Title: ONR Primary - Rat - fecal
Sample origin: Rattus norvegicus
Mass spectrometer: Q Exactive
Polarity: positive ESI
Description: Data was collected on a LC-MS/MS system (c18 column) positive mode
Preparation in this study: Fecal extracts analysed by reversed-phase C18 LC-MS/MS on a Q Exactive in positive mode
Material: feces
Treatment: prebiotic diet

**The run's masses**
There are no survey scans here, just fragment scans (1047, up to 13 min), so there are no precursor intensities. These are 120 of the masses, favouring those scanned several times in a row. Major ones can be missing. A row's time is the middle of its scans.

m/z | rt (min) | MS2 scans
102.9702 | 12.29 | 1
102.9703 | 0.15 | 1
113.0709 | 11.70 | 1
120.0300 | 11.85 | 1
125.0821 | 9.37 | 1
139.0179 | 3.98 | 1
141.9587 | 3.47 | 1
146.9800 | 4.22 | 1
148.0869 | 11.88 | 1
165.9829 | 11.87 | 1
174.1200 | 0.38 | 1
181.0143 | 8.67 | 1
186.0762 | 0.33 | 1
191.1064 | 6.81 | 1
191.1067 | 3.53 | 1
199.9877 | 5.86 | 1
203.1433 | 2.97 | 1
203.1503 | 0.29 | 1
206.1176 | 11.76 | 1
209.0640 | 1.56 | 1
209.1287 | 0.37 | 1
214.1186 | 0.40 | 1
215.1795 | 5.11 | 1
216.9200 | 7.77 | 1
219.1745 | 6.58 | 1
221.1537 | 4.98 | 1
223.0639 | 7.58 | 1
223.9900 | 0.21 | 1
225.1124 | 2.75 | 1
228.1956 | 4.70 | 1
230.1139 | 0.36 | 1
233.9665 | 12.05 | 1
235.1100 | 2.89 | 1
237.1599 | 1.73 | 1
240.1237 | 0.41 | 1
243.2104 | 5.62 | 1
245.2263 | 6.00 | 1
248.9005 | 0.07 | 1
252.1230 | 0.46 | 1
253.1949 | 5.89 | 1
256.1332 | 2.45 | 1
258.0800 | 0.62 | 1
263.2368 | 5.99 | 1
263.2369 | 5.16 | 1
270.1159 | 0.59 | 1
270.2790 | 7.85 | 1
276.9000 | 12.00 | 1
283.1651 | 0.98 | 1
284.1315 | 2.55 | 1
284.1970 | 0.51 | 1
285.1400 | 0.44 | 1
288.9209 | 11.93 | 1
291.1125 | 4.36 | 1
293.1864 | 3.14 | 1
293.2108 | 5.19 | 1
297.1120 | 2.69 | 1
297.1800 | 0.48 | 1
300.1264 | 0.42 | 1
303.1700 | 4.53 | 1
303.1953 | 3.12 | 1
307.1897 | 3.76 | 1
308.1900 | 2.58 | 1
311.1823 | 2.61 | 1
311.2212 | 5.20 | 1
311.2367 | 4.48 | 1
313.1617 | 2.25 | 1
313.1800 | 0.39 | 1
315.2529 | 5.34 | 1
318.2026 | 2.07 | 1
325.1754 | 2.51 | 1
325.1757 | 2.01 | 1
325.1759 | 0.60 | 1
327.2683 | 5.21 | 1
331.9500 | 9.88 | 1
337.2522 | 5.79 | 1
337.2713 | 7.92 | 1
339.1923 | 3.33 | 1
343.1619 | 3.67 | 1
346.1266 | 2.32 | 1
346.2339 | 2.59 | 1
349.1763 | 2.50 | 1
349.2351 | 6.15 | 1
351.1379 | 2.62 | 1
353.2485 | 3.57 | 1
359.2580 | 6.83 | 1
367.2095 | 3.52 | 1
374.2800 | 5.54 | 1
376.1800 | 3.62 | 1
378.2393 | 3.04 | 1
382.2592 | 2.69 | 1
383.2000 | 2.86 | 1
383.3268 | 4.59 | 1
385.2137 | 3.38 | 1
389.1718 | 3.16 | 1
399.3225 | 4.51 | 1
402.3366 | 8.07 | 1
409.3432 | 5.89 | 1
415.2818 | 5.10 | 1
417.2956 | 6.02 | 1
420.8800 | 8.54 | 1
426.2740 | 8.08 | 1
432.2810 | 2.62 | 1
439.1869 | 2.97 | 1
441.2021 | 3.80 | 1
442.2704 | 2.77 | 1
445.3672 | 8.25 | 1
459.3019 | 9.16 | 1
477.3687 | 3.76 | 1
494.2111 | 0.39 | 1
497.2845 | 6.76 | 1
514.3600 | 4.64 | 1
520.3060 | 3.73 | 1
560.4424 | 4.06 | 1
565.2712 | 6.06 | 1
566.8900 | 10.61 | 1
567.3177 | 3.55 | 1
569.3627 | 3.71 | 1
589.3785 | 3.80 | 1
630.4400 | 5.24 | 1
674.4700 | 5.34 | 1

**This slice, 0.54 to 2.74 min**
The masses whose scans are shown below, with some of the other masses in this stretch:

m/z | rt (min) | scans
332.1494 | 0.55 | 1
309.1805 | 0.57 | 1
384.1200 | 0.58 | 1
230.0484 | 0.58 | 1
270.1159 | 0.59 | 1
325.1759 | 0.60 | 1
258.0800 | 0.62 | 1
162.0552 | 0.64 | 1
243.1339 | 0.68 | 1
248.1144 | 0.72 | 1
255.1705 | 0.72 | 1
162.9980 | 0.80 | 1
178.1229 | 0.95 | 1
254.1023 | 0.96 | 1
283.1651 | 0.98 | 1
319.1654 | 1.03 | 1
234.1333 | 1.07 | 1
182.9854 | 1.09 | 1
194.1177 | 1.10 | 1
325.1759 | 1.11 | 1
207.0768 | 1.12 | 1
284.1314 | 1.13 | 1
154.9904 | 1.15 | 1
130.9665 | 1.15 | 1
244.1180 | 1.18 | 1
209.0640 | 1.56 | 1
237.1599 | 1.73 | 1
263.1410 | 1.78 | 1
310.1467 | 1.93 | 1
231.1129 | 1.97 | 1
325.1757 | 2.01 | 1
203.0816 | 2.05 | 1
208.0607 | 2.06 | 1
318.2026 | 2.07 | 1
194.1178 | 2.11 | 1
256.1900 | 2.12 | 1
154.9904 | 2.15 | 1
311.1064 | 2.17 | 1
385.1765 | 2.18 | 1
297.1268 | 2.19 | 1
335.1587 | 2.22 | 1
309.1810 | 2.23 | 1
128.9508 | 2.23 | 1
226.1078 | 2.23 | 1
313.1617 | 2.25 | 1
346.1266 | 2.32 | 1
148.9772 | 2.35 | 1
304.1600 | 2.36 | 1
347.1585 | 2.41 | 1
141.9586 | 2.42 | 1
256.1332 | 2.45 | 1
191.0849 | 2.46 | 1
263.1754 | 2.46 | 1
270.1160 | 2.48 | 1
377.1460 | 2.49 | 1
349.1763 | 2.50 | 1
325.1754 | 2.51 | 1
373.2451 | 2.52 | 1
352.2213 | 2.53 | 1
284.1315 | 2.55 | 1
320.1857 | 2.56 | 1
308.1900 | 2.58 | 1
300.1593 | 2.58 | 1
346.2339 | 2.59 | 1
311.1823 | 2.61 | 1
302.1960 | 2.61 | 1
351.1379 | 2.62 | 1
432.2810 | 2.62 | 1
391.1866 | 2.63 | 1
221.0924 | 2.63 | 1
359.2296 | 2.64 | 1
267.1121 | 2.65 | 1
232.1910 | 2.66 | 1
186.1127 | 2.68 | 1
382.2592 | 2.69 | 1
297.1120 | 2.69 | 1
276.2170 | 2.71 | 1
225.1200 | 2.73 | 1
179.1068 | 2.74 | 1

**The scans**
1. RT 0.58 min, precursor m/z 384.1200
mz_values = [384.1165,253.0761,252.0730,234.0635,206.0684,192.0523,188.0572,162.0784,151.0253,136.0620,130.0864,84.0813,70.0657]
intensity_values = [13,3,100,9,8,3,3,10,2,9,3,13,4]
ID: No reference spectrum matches. No formula scored well. Fragments with one fitting formula: 136.0620 C5H6N5+, 84.0813 C5H10N+.

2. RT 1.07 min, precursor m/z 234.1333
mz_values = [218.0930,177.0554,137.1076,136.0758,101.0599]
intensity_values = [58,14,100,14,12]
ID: Tentative composition C10H20NO5+. This ion alone may not settle the call. Some main peaks are unassigned, so the spectrum may be mixed.

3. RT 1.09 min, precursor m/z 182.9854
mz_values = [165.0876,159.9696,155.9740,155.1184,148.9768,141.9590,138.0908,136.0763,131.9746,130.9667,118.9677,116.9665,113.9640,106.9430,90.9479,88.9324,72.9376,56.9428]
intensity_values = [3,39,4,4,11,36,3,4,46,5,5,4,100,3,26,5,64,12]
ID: Reads as inorganic or metal-containing ion.

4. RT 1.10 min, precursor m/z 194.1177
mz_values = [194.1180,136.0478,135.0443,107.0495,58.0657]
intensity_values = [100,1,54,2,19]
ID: [M]+ of C11H16NO2; a weak lead is (4-carboxyphenyl)methyl-trimethylazanium, C[N+](C)(C)Cc1ccc(C(=O)O)cc1 or something close to it.
Ranked candidates for C11H16NO2 [M]+:
- (4-carboxyphenyl)methyl-trimethylazanium, C[N+](C)(C)Cc1ccc(C(=O)O)cc1 0.48
- (3-carboxyphenyl)methyl-trimethylazanium, C[N+](C)(C)Cc1cccc(C(=O)O)c1 0.06
- none of these 0.46
Peaks:
- m/z 194.1180 C11H16NO2+ precursor
- m/z 135.0443 C8H7O2+ (loss of C3H9N)
- m/z 58.0657 C3H8N+

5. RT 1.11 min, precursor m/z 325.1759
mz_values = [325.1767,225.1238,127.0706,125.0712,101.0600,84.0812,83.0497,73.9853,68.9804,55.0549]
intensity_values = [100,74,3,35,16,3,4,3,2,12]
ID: Tentative composition C16H25N2O5+. This scan alone may not settle the call.
Peaks:
- m/z 325.1767 C16H25N2O5+ precursor
- m/z 225.1238 C11H17N2O3+
- m/z 125.0712 C6H9N2O+
- m/z 101.0600 C5H9O2+
- m/z 84.0812 C5H10N+
- m/z 83.0497 C5H7O+
- m/z 55.0549 C4H7+

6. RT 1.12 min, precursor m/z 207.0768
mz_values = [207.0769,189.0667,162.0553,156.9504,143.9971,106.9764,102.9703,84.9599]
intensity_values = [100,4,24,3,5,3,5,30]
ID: Likely calcium adduct ion: CaC4H15N4O3+.

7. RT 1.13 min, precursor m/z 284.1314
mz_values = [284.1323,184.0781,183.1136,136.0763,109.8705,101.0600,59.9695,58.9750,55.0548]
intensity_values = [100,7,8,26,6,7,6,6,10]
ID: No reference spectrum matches. No formula scored well. Fragments with one fitting formula: 136.0763 C8H10NO+, 101.0600 C5H9O2+, 55.0548 C4H7+. Possible markers: 136.0763 (tyrosine immonium).

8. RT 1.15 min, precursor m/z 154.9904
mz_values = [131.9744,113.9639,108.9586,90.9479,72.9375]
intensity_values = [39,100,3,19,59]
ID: Reads as inorganic or metal-containing ion.

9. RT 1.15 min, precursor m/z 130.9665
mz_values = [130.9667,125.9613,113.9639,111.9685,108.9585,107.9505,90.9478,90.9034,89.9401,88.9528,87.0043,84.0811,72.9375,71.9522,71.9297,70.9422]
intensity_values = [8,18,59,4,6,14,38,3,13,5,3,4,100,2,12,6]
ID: Reads as inorganic or metal-containing ion.

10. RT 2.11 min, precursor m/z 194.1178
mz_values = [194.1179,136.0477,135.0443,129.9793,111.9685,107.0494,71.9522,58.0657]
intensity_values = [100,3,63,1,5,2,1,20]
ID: [M]+ of C11H16NO2; a weak lead is (4-carboxyphenyl)methyl-trimethylazanium, C[N+](C)(C)Cc1ccc(C(=O)O)cc1 or something close to it.
Ranked candidates for C11H16NO2 [M]+:
- (4-carboxyphenyl)methyl-trimethylazanium, C[N+](C)(C)Cc1ccc(C(=O)O)cc1 0.48
- (3-carboxyphenyl)methyl-trimethylazanium, C[N+](C)(C)Cc1cccc(C(=O)O)c1 0.06
- none of these 0.46
Peaks:
- m/z 194.1179 C11H16NO2+ precursor
- m/z 135.0443 C8H7O2+ (loss of C3H9N)
- m/z 58.0657 C3H8N+

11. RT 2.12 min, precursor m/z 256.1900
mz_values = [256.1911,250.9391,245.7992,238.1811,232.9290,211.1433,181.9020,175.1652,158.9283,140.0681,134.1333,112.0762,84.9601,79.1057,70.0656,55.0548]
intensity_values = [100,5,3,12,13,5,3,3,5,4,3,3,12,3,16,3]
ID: Ion formula C14H26NO3+; adduct and structure open. This scan alone may not settle the call.

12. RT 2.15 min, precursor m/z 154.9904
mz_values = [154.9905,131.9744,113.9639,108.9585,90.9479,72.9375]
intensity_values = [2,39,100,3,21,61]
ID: Reads as inorganic or metal-containing ion.

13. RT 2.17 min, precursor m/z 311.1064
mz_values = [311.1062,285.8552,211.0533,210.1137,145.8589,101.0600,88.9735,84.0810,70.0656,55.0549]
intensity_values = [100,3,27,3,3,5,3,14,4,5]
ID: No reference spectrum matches. Tentative formulas, best first: C14H19N2O4S+ 0.72. Top candidate: [M+H]+ of C14H18N2O4S. If C14H19N2O4S+: fragment formulas: 211.0533 C9H11N2O2S+, 210.1137 C11H16NO3+, 101.0600 C5H9O2+, 84.0810 C5H10N+, 70.0656 C4H8N+, 55.0549 C4H7+.

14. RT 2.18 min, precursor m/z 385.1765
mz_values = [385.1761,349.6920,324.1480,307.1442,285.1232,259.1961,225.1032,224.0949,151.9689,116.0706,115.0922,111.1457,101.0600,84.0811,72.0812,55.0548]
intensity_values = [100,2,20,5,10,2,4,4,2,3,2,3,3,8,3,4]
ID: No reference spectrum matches. Tentative formulas, best first: C21H25N2O5+ 0.47. Fragments with one fitting formula: 116.0706 C5H10NO2+, 101.0600 C5H9O2+, 84.0811 C5H10N+, 72.0812 C4H10N+, 55.0548 C4H7+. Possible markers: 84.0811 (lysine or pipecolate immonium).

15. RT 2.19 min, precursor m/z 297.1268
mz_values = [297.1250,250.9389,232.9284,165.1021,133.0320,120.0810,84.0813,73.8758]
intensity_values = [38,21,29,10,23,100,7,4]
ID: [M+H]+ of C14H20N2O3S; a weak lead is H-Phe-Met-OH, CSCCC(NC(=O)C(N)Cc1ccccc1)C(=O)O or something close to it. Class: Carboxylic acids and derivatives.
Peaks:
- m/z 297.1250 C14H21N2O3S+ precursor
- m/z 165.1021 C9H13N2O+
- m/z 133.0320 C5H9O2S+
- m/z 120.0810 C8H10N+
- m/z 84.0813 C5H10N+

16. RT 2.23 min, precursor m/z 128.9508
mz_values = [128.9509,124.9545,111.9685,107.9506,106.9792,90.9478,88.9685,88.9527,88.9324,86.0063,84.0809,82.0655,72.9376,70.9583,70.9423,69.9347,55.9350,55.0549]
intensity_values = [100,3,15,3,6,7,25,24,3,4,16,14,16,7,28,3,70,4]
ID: Reads as inorganic or metal-containing ion.

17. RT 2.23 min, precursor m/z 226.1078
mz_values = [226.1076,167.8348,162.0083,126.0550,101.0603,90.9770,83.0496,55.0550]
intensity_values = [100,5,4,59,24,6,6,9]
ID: Tentative composition C11H16NO4+.
Ranked candidates for C11H15NO4 [M+H]+:
- 5-(3-hydroxy-2-methyl-4-oxo-1-pyridinyl)pentanoic acid, Cc1c(O)c(=O)ccn1CCCCC(=O)O 0.35
- none of these 0.65
Peaks:
- m/z 226.1076 C11H16NO4+ precursor
- m/z 126.0550 C6H8NO2+
- m/z 101.0603 C5H9O2+
- m/z 83.0496 C5H7O+
- m/z 55.0550 C4H7+

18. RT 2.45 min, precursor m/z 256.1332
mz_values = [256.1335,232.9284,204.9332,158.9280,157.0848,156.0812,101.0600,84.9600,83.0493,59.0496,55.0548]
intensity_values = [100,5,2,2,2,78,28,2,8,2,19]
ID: C16H18NO2+; most likely C16H18NO2 as [M]+. No structure assigned.
Ranked candidates for C16H18NO2 [M]+:
- O=C(O)CCCC[n+]1ccc(-c2ccccc2)cc1 (in silico) 0.18
- O=C(O)CCCC[n+]1cccc(-c2ccccc2)c1 (in silico) 0.03
- none of these 0.79
Peaks:
- m/z 256.1335 C16H18NO2+ precursor
- m/z 156.0812 C11H10N+
- m/z 101.0600 C5H9O2+
- m/z 83.0493 C5H7O+
- m/z 55.0548 C4H7+

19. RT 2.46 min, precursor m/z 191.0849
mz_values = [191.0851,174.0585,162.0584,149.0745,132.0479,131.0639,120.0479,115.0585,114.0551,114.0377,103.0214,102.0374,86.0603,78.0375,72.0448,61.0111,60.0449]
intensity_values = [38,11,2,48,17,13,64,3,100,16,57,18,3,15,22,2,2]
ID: Ion formula C7H15N2O2S+; adduct and structure open.
Peaks:
- m/z 191.0851 C7H15N2O2S+ precursor
- m/z 174.0585 C7H12NO2S+ (loss of NH3)
- m/z 149.0745 C5H13N2OS+ (loss of C2H2O)
- m/z 132.0479 C5H10NOS+ (loss of C2H5NO)
- m/z 131.0639 C5H11N2S+ (loss of C2H4O2)
- m/z 120.0479 C4H10NOS+ (loss of C3H5NO)
- m/z 114.0551 C5H8NO2+ (loss of C2H7NS)
- m/z 114.0377 C5H8NS+ (loss of C2H7NO2)
- m/z 103.0214 C4H7OS+ (loss of C3H8N2O)
- m/z 102.0374 C4H8NS+ (loss of C3H7NO2)
- m/z 78.0375 C2H8NS+
- m/z 72.0448 C3H6NO+

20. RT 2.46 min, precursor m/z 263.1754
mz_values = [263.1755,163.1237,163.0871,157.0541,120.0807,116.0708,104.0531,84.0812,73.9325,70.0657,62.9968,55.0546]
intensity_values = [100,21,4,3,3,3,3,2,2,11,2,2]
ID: Ion formula C15H23N2O2+; adduct and structure open.
Ranked candidates:
- CN1CCCC1c1ccc[n+](CCCCC(=O)O)c1 as [M]+ (in silico) 0.10
- 5-hydroxy-1-(4-phenylpiperazin-1-yl)pentan-1-one, O=C(CCCCO)N1CCN(c2ccccc2)CC1 as [M+H]+ 0.05
- O=C(CCCCO)N1CCCCC1c1cccnc1 as [M+H]+ (in silico) 0.03
- none of these 0.82
Peaks:
- m/z 263.1755 C15H23N2O2+ precursor
- m/z 163.1237 C10H15N2+
- m/z 163.0871 C9H11N2O+
- m/z 120.0807 C8H10N+
- m/z 116.0708 C5H10NO2+
- m/z 84.0812 C5H10N+
- m/z 70.0657 C4H8N+
- m/z 55.0546 C4H7+

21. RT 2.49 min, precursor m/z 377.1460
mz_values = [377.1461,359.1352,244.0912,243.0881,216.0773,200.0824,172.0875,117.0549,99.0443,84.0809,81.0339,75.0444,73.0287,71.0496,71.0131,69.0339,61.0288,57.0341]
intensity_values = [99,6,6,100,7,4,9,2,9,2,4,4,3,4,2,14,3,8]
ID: [M+H]+ of Riboflavin (C17H20N4O6); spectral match. Cc1cc2nc3c(=O)[nH]c(=O)nc-3n(CC(O)C(O)C(O)CO)c2cc1C. (Organoheterocyclic compounds > Pteridines and derivatives).
Peaks:
- m/z 377.1461 C17H21N4O6+ precursor
- m/z 359.1352 C17H19N4O5+ (loss of H2O)
- m/z 243.0881 C12H11N4O2+ (piece *n1c2nc(=O)[nH]c(=O)c-2nc2cc(C)c(C)cc21)
- m/z 216.0773 C11H10N3O2+
- m/z 200.0824 C11H10N3O+
- m/z 172.0875 C10H10N3+
- m/z 117.0549 C5H9O3+
- m/z 99.0443 C5H7O2+
- m/z 81.0339 C5H5O+
- m/z 75.0444 C3H7O2+
- m/z 73.0287 C3H5O2+
- m/z 71.0496 C4H7O+
- m/z 71.0131 C3H3O2+
- m/z 69.0339 C4H5O+
- m/z 61.0288 C2H5O2+
- m/z 57.0341 C3H5O+

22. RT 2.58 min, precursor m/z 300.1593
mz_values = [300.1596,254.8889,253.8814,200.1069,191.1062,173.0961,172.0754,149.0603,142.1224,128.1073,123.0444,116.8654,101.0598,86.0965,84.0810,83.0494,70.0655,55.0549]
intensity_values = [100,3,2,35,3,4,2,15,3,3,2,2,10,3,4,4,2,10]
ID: Ion formula C18H22NO3+; adduct and structure open.
Peaks:
- m/z 300.1596 C18H22NO3+ precursor
- m/z 200.1069 C13H14NO+
- m/z 191.1062 C12H15O2+
- m/z 173.0961 C12H13O+
- m/z 172.0754 C11H10NO+
- m/z 149.0603 C9H9O2+
- m/z 142.1224 C8H16NO+
- m/z 128.1073 C7H14NO+
- m/z 123.0444 C7H7O2+
- m/z 101.0598 C5H9O2+
- m/z 86.0965 C5H12N+
- m/z 84.0810 C5H10N+
- m/z 83.0494 C5H7O+
- m/z 70.0655 C4H8N+
- m/z 55.0549 C4H7+

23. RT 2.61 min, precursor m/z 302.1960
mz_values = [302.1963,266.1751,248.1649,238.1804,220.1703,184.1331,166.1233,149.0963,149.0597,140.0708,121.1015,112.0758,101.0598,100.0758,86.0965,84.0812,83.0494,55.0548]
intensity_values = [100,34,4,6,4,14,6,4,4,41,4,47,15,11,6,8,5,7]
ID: C15H28NO5+; most likely C15H27NO5 as [M+H]+. No structure assigned.
Peaks:
- m/z 302.1963 C15H28NO5+ precursor
- m/z 266.1751 C15H24NO3+ (loss of 2 H2O)
- m/z 248.1649 C15H22NO2+ (loss of 3 H2O)
- m/z 238.1804 C14H24NO2+ (loss of CH2O2 + H2O)
- m/z 220.1703 C14H22NO+
- m/z 184.1331 C10H18NO2+
- m/z 166.1233 C10H16NO+
- m/z 149.0963 C10H13O+
- m/z 149.0597 C9H9O2+
- m/z 140.0708 C7H10NO2+
- m/z 121.1015 C9H13+
- m/z 112.0758 C6H10NO+
- m/z 101.0598 C5H9O2+
- m/z 100.0758 C5H10NO+
- m/z 86.0965 C5H12N+
- m/z 84.0812 C5H10N+
- m/z 83.0494 C5H7O+
- m/z 55.0548 C4H7+

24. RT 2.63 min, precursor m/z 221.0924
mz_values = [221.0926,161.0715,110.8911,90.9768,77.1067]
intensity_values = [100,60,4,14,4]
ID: C11H13N2O3+; most likely C11H12N2O3 as [M+H]+. No structure assigned.
Peaks:
- m/z 221.0926 C11H13N2O3+ precursor
- m/z 161.0715 C9H9N2O+ (loss of C2H4O2)

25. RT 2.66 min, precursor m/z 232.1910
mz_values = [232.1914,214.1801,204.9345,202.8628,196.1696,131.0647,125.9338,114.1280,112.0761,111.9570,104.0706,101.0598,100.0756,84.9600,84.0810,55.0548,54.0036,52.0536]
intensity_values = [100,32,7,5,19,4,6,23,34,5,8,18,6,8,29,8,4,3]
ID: C12H26NO3+; most likely C12H25NO3 as [M+H]+. No structure assigned.
Peaks:
- m/z 232.1914 C12H26NO3+ precursor
- m/z 214.1801 C12H24NO2+ (loss of H2O)
- m/z 196.1696 C12H22NO+ (loss of 2 H2O)
- m/z 114.1280 C7H16N+
- m/z 112.0761 C6H10NO+
- m/z 104.0706 C4H10NO2+
- m/z 101.0598 C5H9O2+
- m/z 100.0756 C5H10NO+
- m/z 84.0810 C5H10N+
- m/z 55.0548 C4H7+

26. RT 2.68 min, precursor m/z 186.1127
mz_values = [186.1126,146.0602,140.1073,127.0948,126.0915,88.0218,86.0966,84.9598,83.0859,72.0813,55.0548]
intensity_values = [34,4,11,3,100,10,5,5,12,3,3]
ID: Ion formula C9H16NO3+; adduct and structure open.
Peaks:
- m/z 186.1126 C9H16NO3+ precursor
- m/z 140.1073 C8H14NO+ (loss of CH2O2)
- m/z 126.0915 C7H12NO+ (loss of C2H4O2)
- m/z 86.0966 C5H12N+
- m/z 83.0859 C6H11+

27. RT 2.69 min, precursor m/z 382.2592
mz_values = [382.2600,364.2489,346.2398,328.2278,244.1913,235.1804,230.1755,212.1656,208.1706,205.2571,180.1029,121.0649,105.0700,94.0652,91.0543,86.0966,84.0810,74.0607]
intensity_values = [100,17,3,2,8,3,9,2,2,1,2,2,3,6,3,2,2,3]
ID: C21H36NO5+; most likely C21H35NO5 as [M+H]+. No structure assigned.
Peaks:
- m/z 382.2600 C21H36NO5+ precursor
- m/z 364.2489 C21H34NO4+ (loss of H2O)
- m/z 346.2398 C21H32NO3+ (loss of 2 H2O)
- m/z 328.2278 C21H30NO2+ (loss of 3 H2O)
- m/z 244.1913 C13H26NO3+
- m/z 230.1755 C12H24NO3+
- m/z 212.1656 C12H22NO2+
- m/z 208.1706 C13H22NO+
- m/z 180.1029 C10H14NO2+
- m/z 121.0649 C8H9O+
- m/z 105.0700 C8H9+
- m/z 94.0652 C6H8N+
- m/z 91.0543 C7H7+
- m/z 86.0966 C5H12N+
- m/z 84.0810 C5H10N+
- m/z 74.0607 C3H8NO+

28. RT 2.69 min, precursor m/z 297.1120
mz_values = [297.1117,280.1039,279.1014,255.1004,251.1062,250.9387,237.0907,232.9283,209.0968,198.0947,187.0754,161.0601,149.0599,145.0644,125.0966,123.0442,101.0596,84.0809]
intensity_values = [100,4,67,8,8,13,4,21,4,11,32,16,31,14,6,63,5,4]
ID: Ion formula C18H17O4+; adduct and structure open.
Peaks:
- m/z 297.1117 C18H17O4+ precursor
- m/z 279.1014 C18H15O3+ (loss of H2O)
- m/z 251.1062 C17H15O2+ (loss of CH2O2)
- m/z 237.0907 C16H13O2+ (loss of C2H4O2)
- m/z 209.0968 C15H13O+ (loss of C3H4O3)
- m/z 187.0754 C12H11O2+
- m/z 161.0601 C10H9O2+
- m/z 149.0599 C9H9O2+
- m/z 145.0644 C10H9O+
- m/z 123.0442 C7H7O2+
- m/z 101.0596 C5H9O2+

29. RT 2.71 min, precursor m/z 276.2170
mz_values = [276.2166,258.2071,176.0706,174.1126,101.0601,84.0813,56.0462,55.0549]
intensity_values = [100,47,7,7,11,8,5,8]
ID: C14H30NO4+; most likely C14H29NO4 as [M+H]+. No structure assigned.
Ranked candidates for C14H29NO4 [M+H]+:
- 2-(hydroxymethyl)-1-octylpiperidine-3,4,5-triol, CCCCCCCCN1CC(O)C(O)C(O)C1CO 0.06
- 2-(hydroxymethyl)-6-octylpiperidine-3,4,5-triol, CCCCCCCCC1NC(CO)C(O)C(O)C1O 0.04
- CCCCCCCCC(O)C1NC(CO)C(O)C1O 0.04
- none of these 0.86
Peaks:
- m/z 276.2166 C14H30NO4+ precursor
- m/z 258.2071 C14H28NO3+ (loss of H2O)
- m/z 174.1126 C8H16NO3+
- m/z 101.0601 C5H9O2+
- m/z 84.0813 C5H10N+
- m/z 55.0549 C4H7+

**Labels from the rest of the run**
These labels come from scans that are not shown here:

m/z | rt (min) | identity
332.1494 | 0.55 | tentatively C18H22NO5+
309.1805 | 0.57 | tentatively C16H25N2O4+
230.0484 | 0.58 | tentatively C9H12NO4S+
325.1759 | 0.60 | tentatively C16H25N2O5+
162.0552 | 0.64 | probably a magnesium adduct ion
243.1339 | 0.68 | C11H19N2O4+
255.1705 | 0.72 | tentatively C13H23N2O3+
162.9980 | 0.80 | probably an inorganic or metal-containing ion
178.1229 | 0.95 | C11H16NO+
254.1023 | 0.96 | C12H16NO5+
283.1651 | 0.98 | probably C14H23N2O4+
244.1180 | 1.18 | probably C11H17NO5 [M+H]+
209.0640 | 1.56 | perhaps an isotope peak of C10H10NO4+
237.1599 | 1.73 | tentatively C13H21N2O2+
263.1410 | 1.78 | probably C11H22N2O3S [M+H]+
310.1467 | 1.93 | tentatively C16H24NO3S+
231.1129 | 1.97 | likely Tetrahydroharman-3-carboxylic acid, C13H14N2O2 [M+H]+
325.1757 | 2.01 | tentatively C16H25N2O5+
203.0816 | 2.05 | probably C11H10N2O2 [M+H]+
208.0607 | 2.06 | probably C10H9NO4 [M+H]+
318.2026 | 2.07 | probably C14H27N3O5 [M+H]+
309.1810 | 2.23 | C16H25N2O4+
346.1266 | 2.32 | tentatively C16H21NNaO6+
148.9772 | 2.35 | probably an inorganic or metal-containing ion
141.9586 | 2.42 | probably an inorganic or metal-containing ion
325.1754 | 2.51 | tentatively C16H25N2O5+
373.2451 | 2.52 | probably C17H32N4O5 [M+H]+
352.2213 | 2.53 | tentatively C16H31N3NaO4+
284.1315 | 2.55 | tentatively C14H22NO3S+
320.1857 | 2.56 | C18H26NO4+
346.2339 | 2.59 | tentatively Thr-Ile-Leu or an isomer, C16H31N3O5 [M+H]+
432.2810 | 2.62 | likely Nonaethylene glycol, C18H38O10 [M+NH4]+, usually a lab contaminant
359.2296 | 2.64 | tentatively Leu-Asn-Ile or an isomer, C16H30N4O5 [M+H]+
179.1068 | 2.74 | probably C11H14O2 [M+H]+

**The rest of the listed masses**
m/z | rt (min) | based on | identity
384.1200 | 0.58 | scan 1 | unlabelled
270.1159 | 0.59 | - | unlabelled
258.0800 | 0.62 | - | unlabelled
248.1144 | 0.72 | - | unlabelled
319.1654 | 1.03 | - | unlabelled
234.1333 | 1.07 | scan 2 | tentatively C10H20NO5+ (the spectrum may be mixed)
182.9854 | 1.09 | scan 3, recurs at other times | probably an inorganic or metal-containing ion (perhaps background, or a peak's tail)
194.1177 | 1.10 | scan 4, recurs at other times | tentatively (4-carboxyphenyl)methyl-trimethylazanium or an isomer, C11H16NO2 [M]+, usually a lab contaminant (perhaps background, or a peak's tail)
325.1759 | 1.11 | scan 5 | tentatively C16H25N2O5+
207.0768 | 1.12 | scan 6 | probably a calcium adduct ion
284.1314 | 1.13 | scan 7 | unlabelled
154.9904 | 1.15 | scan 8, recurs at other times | probably an inorganic or metal-containing ion (perhaps background, or a peak's tail)
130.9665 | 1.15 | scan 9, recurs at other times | probably an inorganic or metal-containing ion (perhaps background, or a peak's tail)
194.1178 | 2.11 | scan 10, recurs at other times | tentatively (4-carboxyphenyl)methyl-trimethylazanium or an isomer, C11H16NO2 [M]+, usually a lab contaminant (perhaps background, or a peak's tail)
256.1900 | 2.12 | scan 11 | probably C14H26NO3+
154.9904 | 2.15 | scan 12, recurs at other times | probably an inorganic or metal-containing ion (perhaps background, or a peak's tail)
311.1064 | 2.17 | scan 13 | unlabelled
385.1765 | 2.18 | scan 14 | unlabelled
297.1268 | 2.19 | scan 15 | tentatively H-Phe-Met-OH or an isomer, C14H20N2O3S [M+H]+
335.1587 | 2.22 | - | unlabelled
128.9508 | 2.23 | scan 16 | probably an inorganic or metal-containing ion
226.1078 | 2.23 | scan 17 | tentatively C11H16NO4+
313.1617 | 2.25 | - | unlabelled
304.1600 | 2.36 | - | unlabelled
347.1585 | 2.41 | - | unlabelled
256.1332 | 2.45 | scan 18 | probably C16H18NO2 [M]+
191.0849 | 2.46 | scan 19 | C7H15N2O2S+
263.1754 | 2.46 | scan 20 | C15H23N2O2+
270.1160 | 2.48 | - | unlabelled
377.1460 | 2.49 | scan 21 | putatively Riboflavin, C17H20N4O6 [M+H]+
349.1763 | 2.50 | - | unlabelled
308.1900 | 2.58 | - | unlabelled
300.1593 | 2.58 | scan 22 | C18H22NO3+
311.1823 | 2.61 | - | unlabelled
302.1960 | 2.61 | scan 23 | probably C15H27NO5 [M+H]+
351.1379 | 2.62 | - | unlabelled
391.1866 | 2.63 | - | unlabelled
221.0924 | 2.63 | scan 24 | probably C11H12N2O3 [M+H]+
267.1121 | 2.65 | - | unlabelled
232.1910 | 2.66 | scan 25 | probably C12H25NO3 [M+H]+
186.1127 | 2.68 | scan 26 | C9H16NO3+
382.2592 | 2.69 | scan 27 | probably C21H35NO5 [M+H]+
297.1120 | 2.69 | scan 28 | C18H17O4+
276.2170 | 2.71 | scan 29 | probably C14H29NO4 [M+H]+
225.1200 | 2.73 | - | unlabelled